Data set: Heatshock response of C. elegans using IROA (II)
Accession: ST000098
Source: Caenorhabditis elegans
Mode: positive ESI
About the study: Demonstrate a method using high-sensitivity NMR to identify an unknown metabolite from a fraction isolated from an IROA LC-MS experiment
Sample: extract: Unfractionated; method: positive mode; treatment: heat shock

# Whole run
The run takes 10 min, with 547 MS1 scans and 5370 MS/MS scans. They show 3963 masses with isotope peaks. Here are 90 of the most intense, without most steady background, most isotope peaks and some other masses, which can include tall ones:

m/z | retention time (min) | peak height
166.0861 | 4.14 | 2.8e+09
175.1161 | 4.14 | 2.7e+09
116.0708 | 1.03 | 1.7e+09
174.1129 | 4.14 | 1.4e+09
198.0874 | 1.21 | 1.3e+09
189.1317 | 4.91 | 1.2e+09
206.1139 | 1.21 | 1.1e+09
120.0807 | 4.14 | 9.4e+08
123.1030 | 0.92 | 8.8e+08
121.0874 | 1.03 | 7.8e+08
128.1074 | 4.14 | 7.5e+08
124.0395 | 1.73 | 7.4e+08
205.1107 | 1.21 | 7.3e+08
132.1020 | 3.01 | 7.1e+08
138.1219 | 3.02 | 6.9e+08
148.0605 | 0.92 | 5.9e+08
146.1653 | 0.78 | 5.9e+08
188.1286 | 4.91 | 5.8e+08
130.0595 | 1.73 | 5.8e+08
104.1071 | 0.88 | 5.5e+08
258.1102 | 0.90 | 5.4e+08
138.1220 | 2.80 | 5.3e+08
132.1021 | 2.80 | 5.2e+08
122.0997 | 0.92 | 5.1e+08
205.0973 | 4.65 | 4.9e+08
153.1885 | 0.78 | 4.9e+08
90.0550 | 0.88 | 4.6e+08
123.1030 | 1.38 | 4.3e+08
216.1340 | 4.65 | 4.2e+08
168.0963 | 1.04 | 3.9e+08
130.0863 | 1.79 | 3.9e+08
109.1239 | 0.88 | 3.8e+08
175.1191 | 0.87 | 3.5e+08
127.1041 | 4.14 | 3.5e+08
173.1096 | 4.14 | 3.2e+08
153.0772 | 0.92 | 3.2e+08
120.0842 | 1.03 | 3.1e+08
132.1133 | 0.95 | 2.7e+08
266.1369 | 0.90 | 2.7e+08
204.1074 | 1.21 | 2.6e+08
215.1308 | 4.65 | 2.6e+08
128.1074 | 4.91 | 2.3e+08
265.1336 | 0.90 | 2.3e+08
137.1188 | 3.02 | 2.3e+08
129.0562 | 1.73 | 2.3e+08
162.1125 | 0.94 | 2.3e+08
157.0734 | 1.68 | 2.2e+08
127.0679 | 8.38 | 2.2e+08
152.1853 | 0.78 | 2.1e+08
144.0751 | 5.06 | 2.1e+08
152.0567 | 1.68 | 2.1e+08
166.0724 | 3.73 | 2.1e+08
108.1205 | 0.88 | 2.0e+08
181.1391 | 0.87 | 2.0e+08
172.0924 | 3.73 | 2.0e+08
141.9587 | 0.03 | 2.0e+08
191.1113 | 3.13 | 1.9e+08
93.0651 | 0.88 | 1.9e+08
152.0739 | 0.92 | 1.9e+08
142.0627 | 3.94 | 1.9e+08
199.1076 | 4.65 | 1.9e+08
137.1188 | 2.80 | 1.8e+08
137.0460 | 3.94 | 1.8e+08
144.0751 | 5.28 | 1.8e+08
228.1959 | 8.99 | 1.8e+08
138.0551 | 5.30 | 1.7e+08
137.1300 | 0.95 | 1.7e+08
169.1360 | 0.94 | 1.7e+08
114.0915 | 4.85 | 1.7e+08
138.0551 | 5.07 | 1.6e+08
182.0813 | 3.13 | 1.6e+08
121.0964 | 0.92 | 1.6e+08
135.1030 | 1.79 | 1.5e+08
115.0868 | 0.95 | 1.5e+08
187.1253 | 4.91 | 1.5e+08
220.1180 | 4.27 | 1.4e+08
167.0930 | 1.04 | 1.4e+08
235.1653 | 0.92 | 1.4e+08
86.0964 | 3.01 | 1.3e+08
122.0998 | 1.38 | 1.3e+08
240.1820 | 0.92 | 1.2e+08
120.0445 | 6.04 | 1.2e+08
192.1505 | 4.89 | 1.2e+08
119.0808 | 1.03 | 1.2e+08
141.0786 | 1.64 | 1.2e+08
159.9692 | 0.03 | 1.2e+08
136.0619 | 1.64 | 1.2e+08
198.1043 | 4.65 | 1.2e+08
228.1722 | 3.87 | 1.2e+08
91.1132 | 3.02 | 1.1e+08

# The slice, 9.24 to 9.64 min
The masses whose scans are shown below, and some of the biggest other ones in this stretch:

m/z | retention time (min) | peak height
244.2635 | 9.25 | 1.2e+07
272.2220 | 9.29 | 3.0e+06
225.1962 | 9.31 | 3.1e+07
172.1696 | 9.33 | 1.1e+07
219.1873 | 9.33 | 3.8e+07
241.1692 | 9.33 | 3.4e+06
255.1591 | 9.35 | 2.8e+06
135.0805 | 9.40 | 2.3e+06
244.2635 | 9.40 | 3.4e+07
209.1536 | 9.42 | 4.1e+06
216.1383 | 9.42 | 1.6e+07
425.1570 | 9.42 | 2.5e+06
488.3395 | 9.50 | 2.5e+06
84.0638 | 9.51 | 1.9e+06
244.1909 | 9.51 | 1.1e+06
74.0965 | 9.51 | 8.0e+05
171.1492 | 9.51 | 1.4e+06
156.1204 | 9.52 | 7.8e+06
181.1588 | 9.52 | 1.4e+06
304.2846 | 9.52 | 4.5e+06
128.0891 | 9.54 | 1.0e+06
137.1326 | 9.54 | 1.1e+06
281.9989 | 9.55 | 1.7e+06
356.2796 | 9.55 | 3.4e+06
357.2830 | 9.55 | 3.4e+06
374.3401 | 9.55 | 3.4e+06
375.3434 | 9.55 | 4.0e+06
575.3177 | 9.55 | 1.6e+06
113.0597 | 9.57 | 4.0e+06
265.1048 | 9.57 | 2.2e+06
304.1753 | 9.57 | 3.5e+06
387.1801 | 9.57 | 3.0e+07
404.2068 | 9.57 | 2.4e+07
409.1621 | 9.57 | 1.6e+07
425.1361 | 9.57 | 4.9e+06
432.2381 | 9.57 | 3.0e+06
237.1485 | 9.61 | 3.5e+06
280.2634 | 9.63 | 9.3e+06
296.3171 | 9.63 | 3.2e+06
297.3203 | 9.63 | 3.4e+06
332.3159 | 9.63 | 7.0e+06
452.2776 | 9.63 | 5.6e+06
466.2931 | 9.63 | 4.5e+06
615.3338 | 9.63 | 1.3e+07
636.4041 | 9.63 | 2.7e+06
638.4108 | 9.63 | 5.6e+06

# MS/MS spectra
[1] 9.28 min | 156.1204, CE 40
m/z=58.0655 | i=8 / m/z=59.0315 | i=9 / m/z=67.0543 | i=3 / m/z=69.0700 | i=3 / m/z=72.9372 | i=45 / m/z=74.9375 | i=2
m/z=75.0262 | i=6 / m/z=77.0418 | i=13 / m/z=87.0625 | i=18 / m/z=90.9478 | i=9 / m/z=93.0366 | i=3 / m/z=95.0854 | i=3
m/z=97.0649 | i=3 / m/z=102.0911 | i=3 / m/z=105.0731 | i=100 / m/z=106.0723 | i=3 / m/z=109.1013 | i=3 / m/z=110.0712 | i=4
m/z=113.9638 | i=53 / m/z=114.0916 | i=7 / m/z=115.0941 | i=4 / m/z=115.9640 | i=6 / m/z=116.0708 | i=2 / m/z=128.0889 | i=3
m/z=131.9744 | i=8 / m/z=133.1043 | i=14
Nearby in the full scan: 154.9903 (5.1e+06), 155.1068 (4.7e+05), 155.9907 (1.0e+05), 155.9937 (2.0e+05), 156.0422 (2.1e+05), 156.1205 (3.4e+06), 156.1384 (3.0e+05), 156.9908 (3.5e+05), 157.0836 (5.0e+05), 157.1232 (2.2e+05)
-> No confident match or formula.

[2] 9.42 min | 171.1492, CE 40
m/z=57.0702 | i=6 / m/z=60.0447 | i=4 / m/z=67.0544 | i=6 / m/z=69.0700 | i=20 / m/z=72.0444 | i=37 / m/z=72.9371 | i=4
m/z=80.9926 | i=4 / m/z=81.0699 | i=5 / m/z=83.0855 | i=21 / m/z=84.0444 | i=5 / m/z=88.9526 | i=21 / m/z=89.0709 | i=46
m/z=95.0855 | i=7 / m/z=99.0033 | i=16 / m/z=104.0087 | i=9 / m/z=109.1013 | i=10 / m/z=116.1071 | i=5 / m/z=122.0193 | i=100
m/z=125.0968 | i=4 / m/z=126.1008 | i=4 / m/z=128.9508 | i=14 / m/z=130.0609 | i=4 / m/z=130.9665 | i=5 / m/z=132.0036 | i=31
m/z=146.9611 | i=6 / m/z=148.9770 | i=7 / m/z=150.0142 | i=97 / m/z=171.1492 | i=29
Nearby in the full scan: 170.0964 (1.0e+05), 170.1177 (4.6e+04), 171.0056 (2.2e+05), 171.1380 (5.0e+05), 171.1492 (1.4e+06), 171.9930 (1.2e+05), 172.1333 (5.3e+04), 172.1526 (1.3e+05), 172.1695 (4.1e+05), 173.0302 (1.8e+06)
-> Assigned product ions: 89.0709 C3H9N2O+, 83.0855 C6H11+, 72.0444 C3H6NO+, 69.0700 C5H9+. Ion formula probably C9H19N2O+. Much of the strong signal is not assigned to this ion.

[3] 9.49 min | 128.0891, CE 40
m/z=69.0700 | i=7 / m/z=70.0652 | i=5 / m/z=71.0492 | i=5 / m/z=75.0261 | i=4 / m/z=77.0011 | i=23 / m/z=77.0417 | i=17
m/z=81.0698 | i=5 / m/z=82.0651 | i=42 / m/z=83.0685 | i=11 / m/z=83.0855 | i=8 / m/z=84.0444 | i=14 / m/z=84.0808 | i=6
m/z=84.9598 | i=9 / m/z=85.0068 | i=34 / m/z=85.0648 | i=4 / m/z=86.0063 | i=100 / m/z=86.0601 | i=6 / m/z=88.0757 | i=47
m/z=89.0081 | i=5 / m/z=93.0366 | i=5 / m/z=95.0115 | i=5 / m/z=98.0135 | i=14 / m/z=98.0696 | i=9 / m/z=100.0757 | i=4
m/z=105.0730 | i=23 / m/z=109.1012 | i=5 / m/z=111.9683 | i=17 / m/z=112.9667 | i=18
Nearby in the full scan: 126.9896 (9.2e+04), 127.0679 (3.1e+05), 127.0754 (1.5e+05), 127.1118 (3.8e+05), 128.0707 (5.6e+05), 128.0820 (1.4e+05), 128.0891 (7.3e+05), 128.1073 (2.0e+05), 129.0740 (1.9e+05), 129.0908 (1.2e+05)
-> Unassigned. The spectrum may be mixed.

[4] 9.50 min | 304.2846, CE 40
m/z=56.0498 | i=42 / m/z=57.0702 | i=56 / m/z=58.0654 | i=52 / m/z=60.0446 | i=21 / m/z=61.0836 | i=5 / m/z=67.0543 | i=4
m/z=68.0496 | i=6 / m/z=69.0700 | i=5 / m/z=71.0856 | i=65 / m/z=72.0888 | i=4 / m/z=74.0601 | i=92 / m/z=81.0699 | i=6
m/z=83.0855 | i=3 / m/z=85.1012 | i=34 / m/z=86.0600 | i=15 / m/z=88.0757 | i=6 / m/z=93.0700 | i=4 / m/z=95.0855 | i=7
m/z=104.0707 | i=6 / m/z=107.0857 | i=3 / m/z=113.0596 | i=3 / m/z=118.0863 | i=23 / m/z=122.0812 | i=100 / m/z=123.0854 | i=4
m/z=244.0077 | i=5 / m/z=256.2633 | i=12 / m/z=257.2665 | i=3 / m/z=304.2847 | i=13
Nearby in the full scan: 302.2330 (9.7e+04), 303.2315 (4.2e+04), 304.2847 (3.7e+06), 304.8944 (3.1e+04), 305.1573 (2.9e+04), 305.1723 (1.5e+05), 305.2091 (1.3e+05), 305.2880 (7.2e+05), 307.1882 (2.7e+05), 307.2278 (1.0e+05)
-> Fragments: 122.0812 C4H12NO3+, 74.0601 C3H8NO+. C17H38NO3+; most likely C17H37NO3 as [M+H]+. No structure assigned. Estimated probability 0.79.
Ranked candidates for C17H37NO3 [M+H]+:
  N,N-bis(2-hydroxyethyl)tridecan-1-amine oxide, CCCCCCCCCCCCC[N+]([O-])(CCO)CCO, p=0.51
  CCCCCCCCCCCC(C)[N+]([O-])(CCO)CCO (in silico), p=0.03
  other, p=0.46

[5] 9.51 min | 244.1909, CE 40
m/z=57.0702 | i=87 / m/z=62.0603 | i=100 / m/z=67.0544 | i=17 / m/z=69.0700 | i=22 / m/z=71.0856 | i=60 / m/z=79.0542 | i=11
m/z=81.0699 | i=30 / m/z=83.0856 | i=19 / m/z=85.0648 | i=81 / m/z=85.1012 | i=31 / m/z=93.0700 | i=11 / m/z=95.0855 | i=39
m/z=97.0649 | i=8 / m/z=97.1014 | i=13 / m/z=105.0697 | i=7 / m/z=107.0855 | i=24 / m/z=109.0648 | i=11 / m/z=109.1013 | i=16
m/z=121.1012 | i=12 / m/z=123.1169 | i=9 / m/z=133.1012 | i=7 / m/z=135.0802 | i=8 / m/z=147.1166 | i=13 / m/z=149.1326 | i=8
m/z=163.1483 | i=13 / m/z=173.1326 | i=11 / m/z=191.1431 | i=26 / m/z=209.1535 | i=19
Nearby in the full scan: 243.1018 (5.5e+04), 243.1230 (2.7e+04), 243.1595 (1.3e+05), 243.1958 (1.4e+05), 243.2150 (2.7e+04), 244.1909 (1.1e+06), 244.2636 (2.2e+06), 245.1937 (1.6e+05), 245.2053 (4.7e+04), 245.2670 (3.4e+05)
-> Assigned ions: 95.0855 C7H11+, 85.1012 C6H13+, 85.0648 C5H9O+, 81.0699 C6H9+, 71.0856 C5H11+, 57.0702 C4H9+. The ion is C13H26NO3+. Estimated probability 0.98.

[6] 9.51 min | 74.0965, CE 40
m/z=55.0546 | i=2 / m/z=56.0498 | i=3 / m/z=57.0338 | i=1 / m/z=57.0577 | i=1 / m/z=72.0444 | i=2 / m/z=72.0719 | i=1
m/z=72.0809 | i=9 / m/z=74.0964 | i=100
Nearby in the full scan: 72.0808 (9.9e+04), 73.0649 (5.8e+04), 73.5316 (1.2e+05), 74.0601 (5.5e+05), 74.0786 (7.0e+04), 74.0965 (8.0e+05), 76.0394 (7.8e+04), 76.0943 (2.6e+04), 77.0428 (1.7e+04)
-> The ion is C4H12N+. The spectrum may be mixed.

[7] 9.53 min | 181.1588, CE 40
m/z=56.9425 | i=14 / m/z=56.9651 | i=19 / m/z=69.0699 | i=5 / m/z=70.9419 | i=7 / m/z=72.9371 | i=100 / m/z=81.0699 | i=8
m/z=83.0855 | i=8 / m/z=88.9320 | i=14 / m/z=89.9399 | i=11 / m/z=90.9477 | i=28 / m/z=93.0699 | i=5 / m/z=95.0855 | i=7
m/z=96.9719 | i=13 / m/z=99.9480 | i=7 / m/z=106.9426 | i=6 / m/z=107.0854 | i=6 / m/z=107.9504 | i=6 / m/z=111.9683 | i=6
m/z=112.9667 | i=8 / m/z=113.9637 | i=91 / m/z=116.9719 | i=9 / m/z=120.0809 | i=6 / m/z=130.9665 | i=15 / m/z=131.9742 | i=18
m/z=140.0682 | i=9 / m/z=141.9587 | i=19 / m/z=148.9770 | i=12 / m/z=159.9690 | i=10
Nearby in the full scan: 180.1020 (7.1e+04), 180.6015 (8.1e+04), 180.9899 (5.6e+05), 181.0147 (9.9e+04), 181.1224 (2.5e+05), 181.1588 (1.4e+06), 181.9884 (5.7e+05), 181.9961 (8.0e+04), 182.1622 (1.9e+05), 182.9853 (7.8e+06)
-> The ion is C12H21O+. Another ion of the same compound would help confirm this. Much of the strong signal is not assigned to this ion.

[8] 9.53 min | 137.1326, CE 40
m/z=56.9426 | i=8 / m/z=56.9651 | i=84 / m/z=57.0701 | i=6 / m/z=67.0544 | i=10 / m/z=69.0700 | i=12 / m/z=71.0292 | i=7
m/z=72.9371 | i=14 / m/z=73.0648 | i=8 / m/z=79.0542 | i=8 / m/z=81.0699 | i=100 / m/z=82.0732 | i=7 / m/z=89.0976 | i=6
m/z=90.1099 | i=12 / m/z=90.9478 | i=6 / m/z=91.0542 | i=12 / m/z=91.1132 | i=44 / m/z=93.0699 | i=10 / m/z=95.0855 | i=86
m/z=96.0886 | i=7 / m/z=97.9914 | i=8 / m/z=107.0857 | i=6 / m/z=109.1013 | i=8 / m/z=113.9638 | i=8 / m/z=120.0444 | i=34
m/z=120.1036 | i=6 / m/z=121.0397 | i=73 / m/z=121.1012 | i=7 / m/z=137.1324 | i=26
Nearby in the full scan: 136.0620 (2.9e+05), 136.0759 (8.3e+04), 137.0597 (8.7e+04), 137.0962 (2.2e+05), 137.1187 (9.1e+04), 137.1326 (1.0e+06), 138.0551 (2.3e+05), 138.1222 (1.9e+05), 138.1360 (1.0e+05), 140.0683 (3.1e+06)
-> Neutral losses: C3H6 to 95.0855, C4H8 to 81.0699, C5H8 to 69.0700. The ion is C10H17+.

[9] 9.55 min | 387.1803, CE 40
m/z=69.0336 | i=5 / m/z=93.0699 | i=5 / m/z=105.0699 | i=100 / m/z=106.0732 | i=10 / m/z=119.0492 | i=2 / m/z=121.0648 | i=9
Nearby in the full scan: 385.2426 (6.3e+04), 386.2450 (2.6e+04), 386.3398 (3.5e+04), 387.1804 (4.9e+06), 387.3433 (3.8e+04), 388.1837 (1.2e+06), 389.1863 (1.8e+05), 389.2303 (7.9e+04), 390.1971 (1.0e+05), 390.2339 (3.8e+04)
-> Assigned product ions: 121.0648 C8H9O+, 105.0699 C8H9+, 93.0699 C7H9+. The ion is C22H27O6+. Estimated probability 0.99.

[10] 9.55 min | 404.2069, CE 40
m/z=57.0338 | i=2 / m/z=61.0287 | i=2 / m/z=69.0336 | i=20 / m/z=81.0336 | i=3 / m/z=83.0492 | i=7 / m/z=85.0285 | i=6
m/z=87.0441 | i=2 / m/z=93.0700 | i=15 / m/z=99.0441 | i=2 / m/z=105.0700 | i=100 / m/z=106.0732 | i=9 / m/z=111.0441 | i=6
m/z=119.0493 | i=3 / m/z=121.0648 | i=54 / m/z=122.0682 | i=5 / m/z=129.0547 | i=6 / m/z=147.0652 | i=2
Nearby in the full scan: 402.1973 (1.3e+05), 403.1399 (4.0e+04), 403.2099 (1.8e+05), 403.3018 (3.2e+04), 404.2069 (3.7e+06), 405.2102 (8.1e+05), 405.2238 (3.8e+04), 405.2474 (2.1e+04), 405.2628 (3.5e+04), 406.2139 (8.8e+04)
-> Elutes with scan 9, and the two masses fit one molecule, C22H26O6, as [M+H]+ there and [M+NH4]+ here. The ion is then C22H30NO6+.
Ranked candidates for C22H26O6 [M+NH4]+:
  Cc1ccc(C2OC3COC(c4ccc(C)cc4)OC3C(C(O)CO)O2)cc1, p=0.47
  Cc1ccc(C2OCC(C(O)C(O)C3COC(c4ccc(C)cc4)O3)O2)cc1, p=0.09
  Cc1ccccc1C1OC2COC(c3ccccc3C)OC2C(C(O)CO)O1, p=0.04
  Cc1ccc(C2OCC(C3OC(c4ccc(C)cc4)OC3C(O)CO)O2)cc1, p=0.03
  other, p=0.37

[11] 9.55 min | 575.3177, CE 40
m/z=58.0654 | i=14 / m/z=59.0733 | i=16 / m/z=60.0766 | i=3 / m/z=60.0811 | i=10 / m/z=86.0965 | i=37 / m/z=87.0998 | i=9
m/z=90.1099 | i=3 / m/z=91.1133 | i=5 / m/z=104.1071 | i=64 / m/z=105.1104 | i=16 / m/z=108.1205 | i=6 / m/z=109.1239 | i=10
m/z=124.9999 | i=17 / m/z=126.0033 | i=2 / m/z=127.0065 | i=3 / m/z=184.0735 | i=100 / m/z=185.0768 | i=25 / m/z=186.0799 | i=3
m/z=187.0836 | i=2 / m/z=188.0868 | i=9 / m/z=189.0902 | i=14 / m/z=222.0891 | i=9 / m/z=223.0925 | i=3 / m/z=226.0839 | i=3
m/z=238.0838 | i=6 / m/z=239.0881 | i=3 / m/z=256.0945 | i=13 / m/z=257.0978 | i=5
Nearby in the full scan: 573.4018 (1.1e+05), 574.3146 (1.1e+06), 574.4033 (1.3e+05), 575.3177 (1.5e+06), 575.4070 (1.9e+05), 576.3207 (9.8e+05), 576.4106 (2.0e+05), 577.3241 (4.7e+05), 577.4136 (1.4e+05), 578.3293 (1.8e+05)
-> Fragments with one fitting formula: 104.1071 C5H14NO+, 86.0965 C5H12N+, 60.0811 C3H10N+, 58.0654 C3H8N+.

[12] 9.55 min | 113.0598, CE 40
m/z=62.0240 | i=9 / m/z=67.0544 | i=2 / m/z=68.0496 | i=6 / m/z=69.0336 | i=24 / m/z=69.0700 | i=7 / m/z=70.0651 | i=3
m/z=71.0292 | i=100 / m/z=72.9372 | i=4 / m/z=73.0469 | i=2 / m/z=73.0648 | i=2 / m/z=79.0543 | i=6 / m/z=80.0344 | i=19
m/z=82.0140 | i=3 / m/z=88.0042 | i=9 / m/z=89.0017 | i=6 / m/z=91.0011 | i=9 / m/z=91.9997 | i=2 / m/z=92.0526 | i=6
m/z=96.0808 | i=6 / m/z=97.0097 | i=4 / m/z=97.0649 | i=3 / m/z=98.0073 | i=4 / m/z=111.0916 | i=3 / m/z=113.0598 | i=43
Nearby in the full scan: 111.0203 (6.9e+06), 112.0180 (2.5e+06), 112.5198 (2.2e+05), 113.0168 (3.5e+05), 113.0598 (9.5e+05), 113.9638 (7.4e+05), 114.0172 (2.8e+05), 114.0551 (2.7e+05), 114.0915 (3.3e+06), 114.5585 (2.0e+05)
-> The ion is C6H9O2+. Possibly formed in the source. Much of the strong signal is not assigned to this ion. The spectrum may be mixed.

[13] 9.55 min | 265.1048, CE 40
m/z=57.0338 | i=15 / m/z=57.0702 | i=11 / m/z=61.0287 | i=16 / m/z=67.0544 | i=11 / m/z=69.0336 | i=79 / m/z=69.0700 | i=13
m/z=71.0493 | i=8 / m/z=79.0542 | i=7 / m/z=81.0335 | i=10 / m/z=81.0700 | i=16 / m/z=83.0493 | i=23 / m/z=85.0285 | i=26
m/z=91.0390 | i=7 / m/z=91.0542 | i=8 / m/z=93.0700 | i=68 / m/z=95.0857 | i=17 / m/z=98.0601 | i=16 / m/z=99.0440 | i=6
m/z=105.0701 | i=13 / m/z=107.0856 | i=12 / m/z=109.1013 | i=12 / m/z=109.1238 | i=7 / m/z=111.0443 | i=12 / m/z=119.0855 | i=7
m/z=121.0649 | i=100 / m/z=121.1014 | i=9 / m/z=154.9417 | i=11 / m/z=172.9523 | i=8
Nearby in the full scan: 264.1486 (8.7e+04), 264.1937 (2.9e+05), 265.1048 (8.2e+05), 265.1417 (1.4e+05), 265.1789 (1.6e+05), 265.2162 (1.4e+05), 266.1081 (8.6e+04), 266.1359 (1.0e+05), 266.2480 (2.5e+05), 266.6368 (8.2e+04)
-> Fragments with one fitting formula: 121.0649 C8H9O+, 93.0700 C7H9+, 85.0285 C4H5O2+, 83.0493 C5H7O+, 69.0336 C4H5O+.

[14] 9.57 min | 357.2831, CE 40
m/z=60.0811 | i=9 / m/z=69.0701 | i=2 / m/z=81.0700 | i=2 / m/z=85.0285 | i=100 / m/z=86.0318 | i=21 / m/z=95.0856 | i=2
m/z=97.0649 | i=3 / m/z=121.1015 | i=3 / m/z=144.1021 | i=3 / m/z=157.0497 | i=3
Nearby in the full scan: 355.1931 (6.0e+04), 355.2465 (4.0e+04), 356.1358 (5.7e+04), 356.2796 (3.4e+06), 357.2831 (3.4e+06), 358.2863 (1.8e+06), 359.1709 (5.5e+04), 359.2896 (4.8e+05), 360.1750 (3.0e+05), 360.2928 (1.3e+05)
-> The ion is C20H38NO4+. Estimated probability 0.98. Class: Fatty Acyls. What was isolated is the M+1 isotope of that ion.

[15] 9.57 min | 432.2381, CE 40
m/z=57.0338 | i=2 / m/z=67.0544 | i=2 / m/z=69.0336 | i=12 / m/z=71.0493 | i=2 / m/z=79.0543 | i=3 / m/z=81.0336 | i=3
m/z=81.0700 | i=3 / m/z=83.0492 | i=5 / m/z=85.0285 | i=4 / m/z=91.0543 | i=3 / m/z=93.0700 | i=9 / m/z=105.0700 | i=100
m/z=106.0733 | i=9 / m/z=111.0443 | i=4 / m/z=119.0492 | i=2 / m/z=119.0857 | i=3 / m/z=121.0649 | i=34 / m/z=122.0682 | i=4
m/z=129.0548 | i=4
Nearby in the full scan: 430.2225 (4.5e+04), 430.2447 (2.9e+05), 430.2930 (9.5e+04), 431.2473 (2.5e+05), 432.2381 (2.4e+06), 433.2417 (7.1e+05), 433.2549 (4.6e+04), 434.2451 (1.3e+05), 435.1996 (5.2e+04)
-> Assigned ions: 121.0649 C8H9O+, 105.0700 C8H9+. Ion formula probably C24H34NO6+. Estimated probability 0.85.

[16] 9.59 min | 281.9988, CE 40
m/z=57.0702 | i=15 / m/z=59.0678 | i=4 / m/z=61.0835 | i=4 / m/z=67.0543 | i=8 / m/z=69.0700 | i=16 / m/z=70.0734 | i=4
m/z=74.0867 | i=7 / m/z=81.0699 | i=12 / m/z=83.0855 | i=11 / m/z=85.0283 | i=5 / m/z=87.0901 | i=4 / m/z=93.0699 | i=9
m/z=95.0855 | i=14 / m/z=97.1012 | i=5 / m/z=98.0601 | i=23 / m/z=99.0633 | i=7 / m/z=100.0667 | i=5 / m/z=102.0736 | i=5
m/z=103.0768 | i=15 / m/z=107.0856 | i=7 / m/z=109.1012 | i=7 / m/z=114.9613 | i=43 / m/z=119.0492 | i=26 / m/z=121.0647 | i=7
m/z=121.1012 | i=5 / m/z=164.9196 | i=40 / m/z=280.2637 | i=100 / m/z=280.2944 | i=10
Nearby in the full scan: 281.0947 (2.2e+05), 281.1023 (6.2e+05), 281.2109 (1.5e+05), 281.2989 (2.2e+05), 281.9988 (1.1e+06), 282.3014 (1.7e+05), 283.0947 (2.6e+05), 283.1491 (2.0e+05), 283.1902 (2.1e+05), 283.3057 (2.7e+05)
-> Fragments with one fitting formula: 81.0699 C6H9+, 69.0700 C5H9+, 67.0543 C5H7+, 57.0702 C4H9+.

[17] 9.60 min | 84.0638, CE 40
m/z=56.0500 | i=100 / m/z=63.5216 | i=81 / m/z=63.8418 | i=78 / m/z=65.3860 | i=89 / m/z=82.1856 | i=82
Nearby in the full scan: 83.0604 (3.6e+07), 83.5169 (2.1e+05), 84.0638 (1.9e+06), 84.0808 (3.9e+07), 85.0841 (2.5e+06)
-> The ion is C4H7N2+. What was isolated is the M+1 isotope of that ion. The spectrum may be mixed.

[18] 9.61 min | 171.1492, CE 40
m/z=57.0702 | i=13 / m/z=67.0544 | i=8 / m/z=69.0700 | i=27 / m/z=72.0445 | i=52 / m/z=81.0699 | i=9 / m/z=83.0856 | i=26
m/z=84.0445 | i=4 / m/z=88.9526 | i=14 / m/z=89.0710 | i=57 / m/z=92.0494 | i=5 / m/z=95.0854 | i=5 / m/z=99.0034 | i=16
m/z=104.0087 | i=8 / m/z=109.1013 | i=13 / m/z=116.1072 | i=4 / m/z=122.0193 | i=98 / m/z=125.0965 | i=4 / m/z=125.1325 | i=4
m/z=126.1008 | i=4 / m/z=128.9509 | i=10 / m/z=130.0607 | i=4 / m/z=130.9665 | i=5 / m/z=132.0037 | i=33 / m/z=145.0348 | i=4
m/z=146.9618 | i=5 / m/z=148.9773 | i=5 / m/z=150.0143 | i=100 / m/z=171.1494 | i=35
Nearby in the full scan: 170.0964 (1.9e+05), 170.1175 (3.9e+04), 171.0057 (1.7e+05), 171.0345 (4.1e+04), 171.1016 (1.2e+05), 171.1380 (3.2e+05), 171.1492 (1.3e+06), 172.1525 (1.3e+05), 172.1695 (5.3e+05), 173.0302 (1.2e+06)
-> C9H19N2O+; most likely C9H18N2O as [M+H]+. No structure assigned. Much of the strong signal is not assigned to this ion.

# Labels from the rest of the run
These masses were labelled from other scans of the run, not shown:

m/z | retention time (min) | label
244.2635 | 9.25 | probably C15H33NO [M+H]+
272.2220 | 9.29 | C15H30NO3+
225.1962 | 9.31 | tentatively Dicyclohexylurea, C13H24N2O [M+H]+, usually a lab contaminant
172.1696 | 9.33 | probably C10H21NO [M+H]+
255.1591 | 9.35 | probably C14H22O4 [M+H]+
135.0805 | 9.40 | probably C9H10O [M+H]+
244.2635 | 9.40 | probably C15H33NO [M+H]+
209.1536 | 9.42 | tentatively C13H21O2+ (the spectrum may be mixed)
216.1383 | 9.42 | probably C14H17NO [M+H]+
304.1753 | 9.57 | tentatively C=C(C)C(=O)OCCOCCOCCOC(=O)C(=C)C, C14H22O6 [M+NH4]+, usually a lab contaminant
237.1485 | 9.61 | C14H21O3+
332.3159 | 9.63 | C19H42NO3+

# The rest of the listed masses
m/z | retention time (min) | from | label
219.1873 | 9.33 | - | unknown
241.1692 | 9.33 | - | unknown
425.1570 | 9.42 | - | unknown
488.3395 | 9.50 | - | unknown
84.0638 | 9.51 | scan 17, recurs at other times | perhaps an isotope peak of C4H7N2+ (perhaps background, or a peak's tail)
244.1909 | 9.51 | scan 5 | C13H26NO3+
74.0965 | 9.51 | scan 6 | probably C4H12N+ (the spectrum may be mixed)
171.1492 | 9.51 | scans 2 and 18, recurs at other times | probably C9H18N2O [M+H]+ (the spectrum may be mixed) (perhaps background, or a peak's tail)
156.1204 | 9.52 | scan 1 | unknown
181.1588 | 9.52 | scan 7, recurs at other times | probably C12H21O+ (the spectrum may be mixed) (perhaps background, or a peak's tail)
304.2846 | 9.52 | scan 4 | probably C17H37NO3 [M+H]+
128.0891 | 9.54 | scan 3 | unknown
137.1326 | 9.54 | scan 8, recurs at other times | probably C10H17+ (perhaps background, or a peak's tail)
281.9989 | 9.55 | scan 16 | unknown
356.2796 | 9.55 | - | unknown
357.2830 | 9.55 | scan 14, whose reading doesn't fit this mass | unknown
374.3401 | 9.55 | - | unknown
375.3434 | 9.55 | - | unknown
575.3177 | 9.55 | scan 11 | unknown
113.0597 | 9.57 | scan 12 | probably C6H9O2+ (the spectrum may be mixed)
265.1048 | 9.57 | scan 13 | unknown
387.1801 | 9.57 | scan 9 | C22H27O6+, which with 409.1621, 404.2068 and 425.1361 fits [M+H]+ of C22H26O6
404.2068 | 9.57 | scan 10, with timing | probably [M+NH4]+ of the molecule that gives 387.1801 (C22H26O6)
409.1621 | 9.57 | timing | probably [M+Na]+ of the molecule that gives 387.1801 (C22H26O6)
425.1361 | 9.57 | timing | probably [M+K]+ of the molecule that gives 387.1801 (C22H26O6)
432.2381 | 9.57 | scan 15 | tentatively C24H34NO6+
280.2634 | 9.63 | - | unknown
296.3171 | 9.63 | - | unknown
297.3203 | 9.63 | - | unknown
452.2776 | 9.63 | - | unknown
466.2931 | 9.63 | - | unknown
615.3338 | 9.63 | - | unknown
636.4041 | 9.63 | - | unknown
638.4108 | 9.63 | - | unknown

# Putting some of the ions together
- At 9.57 min, 4 masses probably come from one molecule, C22H26O6: 387.1801 [M+H]+, 409.1621 [M+Na]+, 404.2068 [M+NH4]+ and 425.1361 [M+K]+.